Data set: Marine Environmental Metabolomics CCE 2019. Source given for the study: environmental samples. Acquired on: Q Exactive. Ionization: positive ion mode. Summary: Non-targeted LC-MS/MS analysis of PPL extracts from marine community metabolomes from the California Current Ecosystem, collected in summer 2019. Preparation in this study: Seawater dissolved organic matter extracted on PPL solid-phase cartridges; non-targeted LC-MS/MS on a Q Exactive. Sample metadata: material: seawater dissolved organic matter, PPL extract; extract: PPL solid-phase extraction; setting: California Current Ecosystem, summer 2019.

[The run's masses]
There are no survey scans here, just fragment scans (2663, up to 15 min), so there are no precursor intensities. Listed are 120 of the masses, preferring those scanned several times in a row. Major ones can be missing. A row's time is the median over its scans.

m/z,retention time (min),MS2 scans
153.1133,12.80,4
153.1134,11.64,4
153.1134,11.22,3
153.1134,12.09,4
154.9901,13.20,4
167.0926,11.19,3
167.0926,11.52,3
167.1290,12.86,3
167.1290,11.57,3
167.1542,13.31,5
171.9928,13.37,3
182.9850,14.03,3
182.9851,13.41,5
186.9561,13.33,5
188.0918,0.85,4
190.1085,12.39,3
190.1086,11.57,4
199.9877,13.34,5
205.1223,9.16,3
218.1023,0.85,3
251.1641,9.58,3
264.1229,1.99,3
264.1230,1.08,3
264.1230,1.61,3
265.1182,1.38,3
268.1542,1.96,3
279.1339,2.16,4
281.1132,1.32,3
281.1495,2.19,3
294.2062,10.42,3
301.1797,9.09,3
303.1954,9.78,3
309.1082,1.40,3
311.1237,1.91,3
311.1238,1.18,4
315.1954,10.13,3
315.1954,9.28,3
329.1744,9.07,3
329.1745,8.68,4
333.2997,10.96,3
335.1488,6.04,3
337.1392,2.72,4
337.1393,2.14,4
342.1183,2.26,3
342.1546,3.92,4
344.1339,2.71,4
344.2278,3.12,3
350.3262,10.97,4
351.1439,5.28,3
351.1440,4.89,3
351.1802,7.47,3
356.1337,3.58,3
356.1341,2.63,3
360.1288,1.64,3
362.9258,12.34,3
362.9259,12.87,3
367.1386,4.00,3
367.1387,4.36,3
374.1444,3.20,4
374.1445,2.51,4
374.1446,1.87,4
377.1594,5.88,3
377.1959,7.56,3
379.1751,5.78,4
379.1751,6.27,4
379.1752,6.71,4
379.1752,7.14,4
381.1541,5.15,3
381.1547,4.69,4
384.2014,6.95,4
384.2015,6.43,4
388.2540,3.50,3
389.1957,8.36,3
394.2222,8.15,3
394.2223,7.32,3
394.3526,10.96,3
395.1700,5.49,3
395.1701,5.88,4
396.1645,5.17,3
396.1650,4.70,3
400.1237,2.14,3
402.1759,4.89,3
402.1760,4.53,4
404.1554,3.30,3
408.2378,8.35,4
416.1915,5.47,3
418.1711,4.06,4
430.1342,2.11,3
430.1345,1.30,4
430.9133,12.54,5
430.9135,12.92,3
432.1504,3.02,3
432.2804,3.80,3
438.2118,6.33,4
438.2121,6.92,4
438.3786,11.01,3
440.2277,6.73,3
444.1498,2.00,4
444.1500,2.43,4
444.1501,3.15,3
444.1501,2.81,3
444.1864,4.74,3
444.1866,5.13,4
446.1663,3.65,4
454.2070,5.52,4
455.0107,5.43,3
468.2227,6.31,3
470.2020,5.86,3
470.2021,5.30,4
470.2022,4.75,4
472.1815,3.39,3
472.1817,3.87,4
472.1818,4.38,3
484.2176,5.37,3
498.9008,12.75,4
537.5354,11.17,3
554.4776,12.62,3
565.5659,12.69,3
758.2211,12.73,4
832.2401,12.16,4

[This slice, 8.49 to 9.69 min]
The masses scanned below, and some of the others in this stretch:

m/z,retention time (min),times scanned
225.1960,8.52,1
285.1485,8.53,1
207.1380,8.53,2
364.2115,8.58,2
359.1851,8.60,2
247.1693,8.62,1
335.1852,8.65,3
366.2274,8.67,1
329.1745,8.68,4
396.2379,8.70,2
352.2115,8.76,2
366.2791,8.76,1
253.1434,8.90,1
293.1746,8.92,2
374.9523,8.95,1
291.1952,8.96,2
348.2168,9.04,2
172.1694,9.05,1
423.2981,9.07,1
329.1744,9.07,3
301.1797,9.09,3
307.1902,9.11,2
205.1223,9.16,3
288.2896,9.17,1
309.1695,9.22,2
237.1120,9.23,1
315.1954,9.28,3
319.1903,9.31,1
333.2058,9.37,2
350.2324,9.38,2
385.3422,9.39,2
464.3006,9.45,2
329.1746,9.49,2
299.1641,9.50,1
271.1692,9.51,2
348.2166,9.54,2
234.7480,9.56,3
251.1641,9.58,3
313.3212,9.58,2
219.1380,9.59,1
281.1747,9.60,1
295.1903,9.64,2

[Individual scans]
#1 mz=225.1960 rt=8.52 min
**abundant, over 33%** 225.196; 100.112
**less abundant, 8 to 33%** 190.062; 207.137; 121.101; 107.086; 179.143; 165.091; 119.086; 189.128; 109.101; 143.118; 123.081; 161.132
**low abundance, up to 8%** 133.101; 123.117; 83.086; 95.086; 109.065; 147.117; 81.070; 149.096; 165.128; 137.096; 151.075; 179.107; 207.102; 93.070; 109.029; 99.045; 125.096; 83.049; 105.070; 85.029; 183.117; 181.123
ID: Tentatively Dicyclohexylurea, O=C(NC1CCCCC1)NC1CCCCC1 (C13H24N2O, [M+H]+). (p = 0.62).
Possible structures for C13H24N2O [M+H]+ (probability):
  Dicyclohexylurea, O=C(NC1CCCCC1)NC1CCCCC1: 62%
  none of these: 38%
Assigned peaks:
  225.196 C13H25N2O+ precursor
  179.143 C12H19O+ loss of CH6N2
  165.128 C11H17O+ loss of C2H8N2
  161.132 C12H17+
  147.117 C11H15+
  143.118 C7H15N2O+ loss of C6H10
  137.096 C9H13O+ loss of C4H12N2
  125.096 C8H13O+
  123.117 C9H15+
  123.081 C8H11O+
  121.101 C9H13+
  119.086 C9H11+
  109.101 C8H13+
  109.065 C7H9O+
  107.086 C8H11+
  105.070 C8H9+
  100.112 C6H14N+
  95.086 C7H11+
  93.070 C7H9+
  83.086 C6H11+
  83.049 C5H7O+
  81.070 C6H9+

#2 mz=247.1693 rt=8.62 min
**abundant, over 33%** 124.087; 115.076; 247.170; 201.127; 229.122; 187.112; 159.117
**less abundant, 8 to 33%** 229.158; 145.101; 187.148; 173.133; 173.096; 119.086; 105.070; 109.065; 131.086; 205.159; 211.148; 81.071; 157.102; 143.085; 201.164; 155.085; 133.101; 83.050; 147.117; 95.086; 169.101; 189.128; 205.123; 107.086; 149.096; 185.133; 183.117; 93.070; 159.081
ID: Ion formula C16H23O2+; adduct and structure open. (p = 1.00).
Assigned peaks:
  247.170 C16H23O2+ precursor
  211.148 C16H19+ loss of 2 H2O
  205.159 C14H21O+ loss of C2H2O
  205.123 C13H17O2+ loss of C3H6
  201.164 C15H21+ loss of CH2O2
  201.127 C14H17O+ loss of C2H6O
  189.128 C13H17O+ loss of C3H6O
  187.148 C14H19+ loss of C2H4O2
  187.112 C13H15O+ loss of C3H8O
  185.133 C14H17+ loss of C2H6O2
  183.117 C14H15+
  173.133 C13H17+ loss of C3H6O2
  169.101 C13H13+
  159.117 C12H15+ loss of C4H8O2
  159.081 C11H11O+ loss of C5H12O
  149.096 C10H13O+ loss of C6H10O
  147.117 C11H15+
  143.085 C11H11+
  131.086 C10H11+
  119.086 C9H11+
  115.076 C6H11O2+
  109.065 C7H9O+
  107.086 C8H11+
  105.070 C8H9+
  95.086 C7H11+
  93.070 C7H9+
  83.050 C5H7O+
  81.071 C6H9+

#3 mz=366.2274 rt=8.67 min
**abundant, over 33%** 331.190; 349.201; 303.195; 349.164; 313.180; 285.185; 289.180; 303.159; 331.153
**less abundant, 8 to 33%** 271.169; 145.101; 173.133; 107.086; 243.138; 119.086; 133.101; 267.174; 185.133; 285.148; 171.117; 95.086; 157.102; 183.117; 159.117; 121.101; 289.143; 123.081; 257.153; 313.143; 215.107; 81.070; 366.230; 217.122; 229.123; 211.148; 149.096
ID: Likely formula C20H28O5 ([M+NH4]+, ion C20H32NO5+).

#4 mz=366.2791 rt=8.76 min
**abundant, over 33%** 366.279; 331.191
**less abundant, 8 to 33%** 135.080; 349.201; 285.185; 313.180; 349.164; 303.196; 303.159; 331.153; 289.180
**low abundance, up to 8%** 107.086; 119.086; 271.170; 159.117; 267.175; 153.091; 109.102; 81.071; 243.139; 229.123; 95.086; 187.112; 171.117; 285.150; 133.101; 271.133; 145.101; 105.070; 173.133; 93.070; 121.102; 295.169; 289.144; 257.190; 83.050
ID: Fragments with one fitting formula: 173.133 C13H17+, 171.117 C13H15+, 159.117 C12H15+, 135.080 C9H11O+, 121.102 C9H13+, 119.086 C9H11+, 109.102 C8H13+, 107.086 C8H11+, 105.070 C8H9+, 95.086 C7H11+, 93.070 C7H9+, 83.050 C5H7O+, 81.071 C6H9+.

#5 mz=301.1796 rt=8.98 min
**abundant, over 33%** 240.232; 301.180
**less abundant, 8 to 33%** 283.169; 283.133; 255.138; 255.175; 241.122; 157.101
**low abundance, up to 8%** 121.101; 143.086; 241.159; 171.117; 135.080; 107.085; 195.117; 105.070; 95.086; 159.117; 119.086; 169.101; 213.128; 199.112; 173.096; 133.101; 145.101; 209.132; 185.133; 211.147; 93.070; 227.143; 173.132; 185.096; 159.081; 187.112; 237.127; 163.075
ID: Ion formula C19H25O3+; adduct and structure open. Much of the strong signal is not assigned to this ion.

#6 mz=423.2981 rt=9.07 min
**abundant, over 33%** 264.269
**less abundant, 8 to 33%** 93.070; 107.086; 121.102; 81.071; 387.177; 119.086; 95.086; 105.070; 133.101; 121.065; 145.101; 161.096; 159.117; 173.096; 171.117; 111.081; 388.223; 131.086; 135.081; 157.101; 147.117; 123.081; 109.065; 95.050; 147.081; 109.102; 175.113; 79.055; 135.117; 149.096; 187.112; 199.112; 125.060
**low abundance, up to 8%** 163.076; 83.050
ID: [M+H]+ of C20H43N2O5P; a weak lead is Sphingosyl PE (d18:1), CCCCCCCCCCCCCC=CC(O)C(N)COP(=O)(O)OCCN or something close to it. (p = 0.63).
Assigned peaks:
  264.269 C18H34N+
  199.112 C14H15O+
  187.112 C13H15O+
  175.113 C12H15O+
  171.117 C13H15+
  163.076 C10H11O2+
  161.096 C11H13O+
  159.117 C12H15+
  149.096 C10H13O+
  147.117 C11H15+
  147.081 C10H11O+
  135.117 C10H15+
  135.081 C9H11O+
  131.086 C10H11+
  125.060 C7H9O2+
  123.081 C8H11O+
  121.102 C9H13+
  121.065 C8H9O+
  119.086 C9H11+
  111.081 C7H11O+
  109.102 C8H13+
  109.065 C7H9O+
  107.086 C8H11+
  105.070 C8H9+
  95.086 C7H11+
  95.050 C6H7O+
  93.070 C7H9+
  83.050 C5H7O+
  81.071 C6H9+
  79.055 C6H7+

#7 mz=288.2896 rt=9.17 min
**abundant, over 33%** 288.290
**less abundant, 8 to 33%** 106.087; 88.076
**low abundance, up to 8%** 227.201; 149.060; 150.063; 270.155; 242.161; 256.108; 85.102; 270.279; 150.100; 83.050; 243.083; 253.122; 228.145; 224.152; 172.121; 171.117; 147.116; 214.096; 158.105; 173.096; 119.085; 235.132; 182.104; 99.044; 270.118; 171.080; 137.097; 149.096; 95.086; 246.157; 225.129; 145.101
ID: Ion formula C17H38NO2+; adduct and structure open. (p = 1.00).
Assigned peaks:
  288.290 C17H38NO2+ precursor
  270.279 C17H36NO+ loss of H2O
  85.102 C6H13+
  83.050 C5H7O+

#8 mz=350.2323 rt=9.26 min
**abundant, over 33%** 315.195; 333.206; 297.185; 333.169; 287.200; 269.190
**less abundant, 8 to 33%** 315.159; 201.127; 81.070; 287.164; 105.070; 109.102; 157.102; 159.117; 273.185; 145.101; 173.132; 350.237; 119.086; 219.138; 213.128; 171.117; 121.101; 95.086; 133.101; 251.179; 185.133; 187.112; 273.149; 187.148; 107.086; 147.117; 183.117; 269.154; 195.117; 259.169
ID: Likely formula C20H28O4 ([M+NH4]+, ion C20H32NO4+). (p = 0.97).
Assigned peaks:
  350.237 C20H32NO4+ precursor
  315.195 C20H27O3+ loss of H2O + NH3
  287.200 C19H27O2+ loss of CH5NO2
  287.164 C18H23O3+
  273.185 C18H25O2+ loss of C2H7NO2
  273.149 C17H21O3+
  269.190 C19H25O+
  269.154 C18H21O2+
  259.169 C17H23O2+ loss of C3H9NO2
  219.138 C14H19O2+
  201.127 C14H17O+
  187.148 C14H19+
  187.112 C13H15O+
  185.133 C14H17+
  183.117 C14H15+
  173.132 C13H17+
  171.117 C13H15+
  159.117 C12H15+
  147.117 C11H15+
  121.101 C9H13+
  119.086 C9H11+
  109.102 C8H13+
  107.086 C8H11+
  105.070 C8H9+
  95.086 C7H11+
  81.070 C6H9+

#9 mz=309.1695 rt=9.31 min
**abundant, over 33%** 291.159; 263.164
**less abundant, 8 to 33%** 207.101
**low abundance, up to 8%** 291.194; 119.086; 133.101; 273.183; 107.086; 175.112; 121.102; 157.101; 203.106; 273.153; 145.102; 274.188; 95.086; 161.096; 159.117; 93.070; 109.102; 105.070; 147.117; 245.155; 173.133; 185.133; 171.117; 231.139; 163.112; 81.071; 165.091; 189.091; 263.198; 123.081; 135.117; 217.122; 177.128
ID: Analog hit: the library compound | CC(C(=O)O)=C1CCC2(C)CCC(O)C(C)C2C1=O | [M+H]+ | delta +42.0106 | +C2H2O. So [M+H]+ of C17H24O5. The scaffold is a hypothesis.
Assigned peaks:
  291.159 C17H23O4+ loss of H2O
  263.164 C16H23O3+ loss of CH2O2
  245.155 C16H21O2+ loss of CH2O2 + H2O
  231.139 C15H19O2+ loss of C2H6O3
  217.122 C14H17O2+ loss of C3H8O3
  189.091 C12H13O2+
  185.133 C14H17+
  177.128 C12H17O+
  175.112 C12H15O+
  165.091 C10H13O2+
  163.112 C11H15O+
  161.096 C11H13O+
  159.117 C12H15+
  147.117 C11H15+
  135.117 C10H15+
  123.081 C8H11O+
  121.102 C9H13+
  119.086 C9H11+
  109.102 C8H13+
  107.086 C8H11+
  105.070 C8H9+
  95.086 C7H11+
  93.070 C7H9+
  81.071 C6H9+

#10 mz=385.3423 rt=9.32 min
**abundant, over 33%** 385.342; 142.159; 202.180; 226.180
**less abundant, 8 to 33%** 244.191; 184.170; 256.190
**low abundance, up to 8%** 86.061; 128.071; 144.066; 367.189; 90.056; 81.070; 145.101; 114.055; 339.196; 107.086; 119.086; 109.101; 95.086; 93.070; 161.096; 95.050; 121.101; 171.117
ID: Likely formula C22H44N2O3 ([M+H]+, ion C22H45N2O3+). (p = 0.92).
Assigned peaks:
  385.342 C22H45N2O3+ precursor
  256.190 C14H26NO3+
  244.191 C13H26NO3+
  226.180 C13H24NO2+
  202.180 C11H24NO2+
  184.170 C11H22NO+
  144.066 C6H10NO3+
  142.159 C9H20N+
  128.071 C6H10NO2+
  90.056 C3H8NO2+
  86.061 C4H8NO+

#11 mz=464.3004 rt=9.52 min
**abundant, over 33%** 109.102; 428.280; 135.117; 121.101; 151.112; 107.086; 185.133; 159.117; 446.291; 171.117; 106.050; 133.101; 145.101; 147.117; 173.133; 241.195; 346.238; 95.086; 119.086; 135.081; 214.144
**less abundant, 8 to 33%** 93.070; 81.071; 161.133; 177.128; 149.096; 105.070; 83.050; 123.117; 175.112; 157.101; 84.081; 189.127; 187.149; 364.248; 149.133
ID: Ion formula C26H42NO6+; adduct and structure open. (p = 1.00).
Assigned peaks:
  446.291 C26H40NO5+ loss of H2O
  428.280 C26H38NO4+ loss of 2 H2O
  346.238 C21H32NO3+
  241.195 C18H25+
  214.144 C11H20NO3+
  189.127 C13H17O+
  187.149 C14H19+
  185.133 C14H17+
  177.128 C12H17O+
  175.112 C12H15O+
  173.133 C13H17+
  171.117 C13H15+
  161.133 C12H17+
  159.117 C12H15+
  151.112 C10H15O+
  149.133 C11H17+
  149.096 C10H13O+
  147.117 C11H15+
  135.117 C10H15+
  135.081 C9H11O+
  123.117 C9H15+
  121.101 C9H13+
  119.086 C9H11+
  109.102 C8H13+
  107.086 C8H11+
  106.050 C3H8NO3+
  105.070 C8H9+
  95.086 C7H11+
  93.070 C7H9+
  84.081 C5H10N+
  83.050 C5H7O+
  81.071 C6H9+

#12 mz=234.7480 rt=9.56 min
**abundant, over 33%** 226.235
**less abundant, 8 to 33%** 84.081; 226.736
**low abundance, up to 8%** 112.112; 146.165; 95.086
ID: Unassigned.

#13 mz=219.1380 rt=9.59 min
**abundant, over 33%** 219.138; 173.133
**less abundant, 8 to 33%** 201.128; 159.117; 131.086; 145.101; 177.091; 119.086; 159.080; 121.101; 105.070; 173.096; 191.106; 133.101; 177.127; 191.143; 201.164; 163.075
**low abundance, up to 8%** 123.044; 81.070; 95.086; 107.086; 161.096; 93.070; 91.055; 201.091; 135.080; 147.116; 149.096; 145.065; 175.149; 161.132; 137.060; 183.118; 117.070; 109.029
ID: Level 3: related to the [M+H-H2O]+ ion of parthenolide, C=C1C(=O)OC2C1CCC(C)=CCCC1(C)OC21, with -C (-12.0000 Da). That gives C14H19O2+. The scaffold is a hypothesis.
Assigned peaks:
  219.138 C14H19O2+ precursor
  201.128 C14H17O+ loss of H2O
  191.143 C13H19O+ loss of CO
  191.106 C12H15O2+ loss of C2H4
  183.118 C14H15+ loss of 2 H2O
  177.127 C12H17O+ loss of C2H2O
  177.091 C11H13O2+ loss of C3H6
  175.149 C13H19+ loss of CO2
  173.133 C13H17+ loss of CH2O2
  163.075 C10H11O2+ loss of C4H8
  161.096 C11H13O+ loss of C3H6O
  159.117 C12H15+ loss of C2H4O2
  159.080 C11H11O+ loss of C3H8O
  149.096 C10H13O+ loss of C4H6O
  147.116 C11H15+ loss of C3H4O2
  145.065 C10H9O+ loss of C4H10O
  137.060 C8H9O2+ loss of C6H10
  135.080 C9H11O+ loss of C5H8O
  131.086 C10H11+ loss of C4H8O2
  121.101 C9H13+ loss of C5H6O2
  119.086 C9H11+
  117.070 C9H9+
  107.086 C8H11+
  105.070 C8H9+
  95.086 C7H11+
  93.070 C7H9+
  91.055 C7H7+
  81.070 C6H9+

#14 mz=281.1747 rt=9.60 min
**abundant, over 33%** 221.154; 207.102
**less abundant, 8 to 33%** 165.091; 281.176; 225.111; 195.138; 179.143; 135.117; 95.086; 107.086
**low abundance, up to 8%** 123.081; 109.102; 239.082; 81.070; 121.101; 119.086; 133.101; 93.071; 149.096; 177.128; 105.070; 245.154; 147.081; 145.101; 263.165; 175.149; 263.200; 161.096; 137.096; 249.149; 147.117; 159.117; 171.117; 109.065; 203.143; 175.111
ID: Likely formula C16H24O4 ([M+H]+, ion C16H25O4+). (p = 0.87).
Assigned peaks:
  281.176 C16H25O4+ precursor
  263.165 C16H23O3+ loss of H2O
  245.154 C16H21O2+ loss of 2 H2O
  221.154 C14H21O2+ loss of C2H4O2
  207.102 C12H15O3+ loss of C4H10O
  195.138 C12H19O2+ loss of C4H6O2
  179.143 C12H19O+
  177.128 C12H17O+
  175.149 C13H19+
  165.091 C10H13O2+
  149.096 C10H13O+
  147.081 C10H11O+
  135.117 C10H15+
  123.081 C8H11O+
  121.101 C9H13+
  119.086 C9H11+
  109.102 C8H13+
  107.086 C8H11+
  105.070 C8H9+
  95.086 C7H11+
  93.071 C7H9+
  81.070 C6H9+

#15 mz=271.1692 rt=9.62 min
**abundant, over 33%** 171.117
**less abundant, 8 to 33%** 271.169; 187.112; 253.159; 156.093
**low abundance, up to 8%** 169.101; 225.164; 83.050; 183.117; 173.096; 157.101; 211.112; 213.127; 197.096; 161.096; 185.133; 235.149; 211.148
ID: Ion formula C18H23O2+; adduct and structure open. (p = 1.00).
Assigned peaks:
  271.169 C18H23O2+ precursor
  253.159 C18H21O+ loss of H2O
  225.164 C17H21+ loss of CH2O2
  213.127 C15H17O+ loss of C3H6O
  211.112 C15H15O+ loss of C3H8O
  187.112 C13H15O+ loss of C5H8O
  183.117 C14H15+ loss of C4H8O2
  171.117 C13H15+
  169.101 C13H13+
  156.093 C12H12+•
  83.050 C5H7O+

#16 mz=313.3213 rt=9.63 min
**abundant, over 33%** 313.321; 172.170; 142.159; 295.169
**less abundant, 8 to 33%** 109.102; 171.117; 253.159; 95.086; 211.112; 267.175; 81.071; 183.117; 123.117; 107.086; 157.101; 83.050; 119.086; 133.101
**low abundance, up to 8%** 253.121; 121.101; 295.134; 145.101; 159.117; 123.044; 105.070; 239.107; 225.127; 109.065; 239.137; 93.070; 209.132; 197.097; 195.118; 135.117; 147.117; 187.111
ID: Likely formula C19H40N2O ([M+H]+, ion C19H41N2O+). (p = 0.93).
Assigned peaks:
  313.321 C19H41N2O+ precursor
  172.170 C10H22NO+
  147.117 C11H15+
  142.159 C9H20N+
  135.117 C10H15+
  123.117 C9H15+
  121.101 C9H13+
  119.086 C9H11+
  109.102 C8H13+
  109.065 C7H9O+
  107.086 C8H11+
  105.070 C8H9+
  95.086 C7H11+
  93.070 C7H9+
  83.050 C5H7O+
  81.071 C6H9+

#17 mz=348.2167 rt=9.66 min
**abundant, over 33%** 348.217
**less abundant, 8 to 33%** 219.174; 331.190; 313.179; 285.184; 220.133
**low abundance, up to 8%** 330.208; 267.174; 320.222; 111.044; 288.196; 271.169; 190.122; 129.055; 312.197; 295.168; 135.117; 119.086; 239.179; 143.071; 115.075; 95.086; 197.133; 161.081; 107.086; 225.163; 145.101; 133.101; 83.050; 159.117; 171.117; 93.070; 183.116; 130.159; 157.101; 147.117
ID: Ion formula C20H30NO4+; adduct and structure open. (p = 1.00).
Assigned peaks:
  348.217 C20H30NO4+ precursor
  330.208 C20H28NO3+ loss of H2O
  312.197 C20H26NO2+ loss of 2 H2O
  288.196 C18H26NO2+ loss of C2H4O2
  271.169 C18H23O2+ loss of C2H7NO2
  267.174 C19H23O+
  239.179 C18H23+
  220.133 C13H18NO2+
  219.174 C15H23O+
  197.133 C15H17+
  190.122 C12H16NO+
  183.116 C14H15+
  171.117 C13H15+
  161.081 C7H13O4+
  159.117 C12H15+
  147.117 C11H15+
  143.071 C7H11O3+
  135.117 C10H15+
  129.055 C6H9O3+
  119.086 C9H11+
  115.075 C6H11O2+
  111.044 C6H7O2+
  107.086 C8H11+
  95.086 C7H11+
  93.070 C7H9+
  83.050 C5H7O+

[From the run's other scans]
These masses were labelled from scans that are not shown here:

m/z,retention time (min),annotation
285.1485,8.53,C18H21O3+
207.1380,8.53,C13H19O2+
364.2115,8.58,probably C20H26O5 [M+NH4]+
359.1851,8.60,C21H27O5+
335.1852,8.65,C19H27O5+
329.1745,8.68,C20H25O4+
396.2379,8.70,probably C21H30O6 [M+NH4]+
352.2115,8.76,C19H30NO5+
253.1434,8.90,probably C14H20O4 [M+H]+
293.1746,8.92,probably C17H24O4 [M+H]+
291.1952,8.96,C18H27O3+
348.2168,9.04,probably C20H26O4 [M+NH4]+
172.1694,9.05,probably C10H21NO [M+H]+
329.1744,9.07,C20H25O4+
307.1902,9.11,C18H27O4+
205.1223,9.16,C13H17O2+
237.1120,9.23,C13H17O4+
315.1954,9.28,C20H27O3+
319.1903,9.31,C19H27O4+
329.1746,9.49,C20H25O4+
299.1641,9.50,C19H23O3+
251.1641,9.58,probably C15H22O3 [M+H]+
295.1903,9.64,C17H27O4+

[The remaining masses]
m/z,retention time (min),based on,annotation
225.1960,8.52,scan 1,"tentatively Dicyclohexylurea, C13H24N2O [M+H]+, usually a lab contaminant"
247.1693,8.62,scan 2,C16H23O2+
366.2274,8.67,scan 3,probably C20H28O5 [M+NH4]+
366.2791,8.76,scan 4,unknown
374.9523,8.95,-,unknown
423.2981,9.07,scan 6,"tentatively Sphingosyl PE (d18:1) or an isomer, C20H43N2O5P [M+H]+"
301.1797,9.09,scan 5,probably C19H25O3+ (the spectrum may be mixed)
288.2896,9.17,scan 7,C17H38NO2+
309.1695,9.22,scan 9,probably C17H24O5 [M+H]+
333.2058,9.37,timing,probably [M+H]+ of the molecule that gives 350.2324 (C20H28O4)
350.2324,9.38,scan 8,probably C20H28O4 [M+NH4]+
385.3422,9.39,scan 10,probably C22H44N2O3 [M+H]+
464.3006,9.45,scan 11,C26H42NO6+
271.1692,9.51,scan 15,C18H23O2+
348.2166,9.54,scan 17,C20H30NO4+
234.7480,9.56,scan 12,unknown
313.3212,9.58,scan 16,probably C19H40N2O [M+H]+
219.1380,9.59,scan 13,C14H19O2+
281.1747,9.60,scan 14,probably C16H24O4 [M+H]+

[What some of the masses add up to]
- At 9.38 min, 2 masses probably come from one molecule, C20H28O4: 350.2324 [M+NH4]+ and 333.2058 [M+H]+.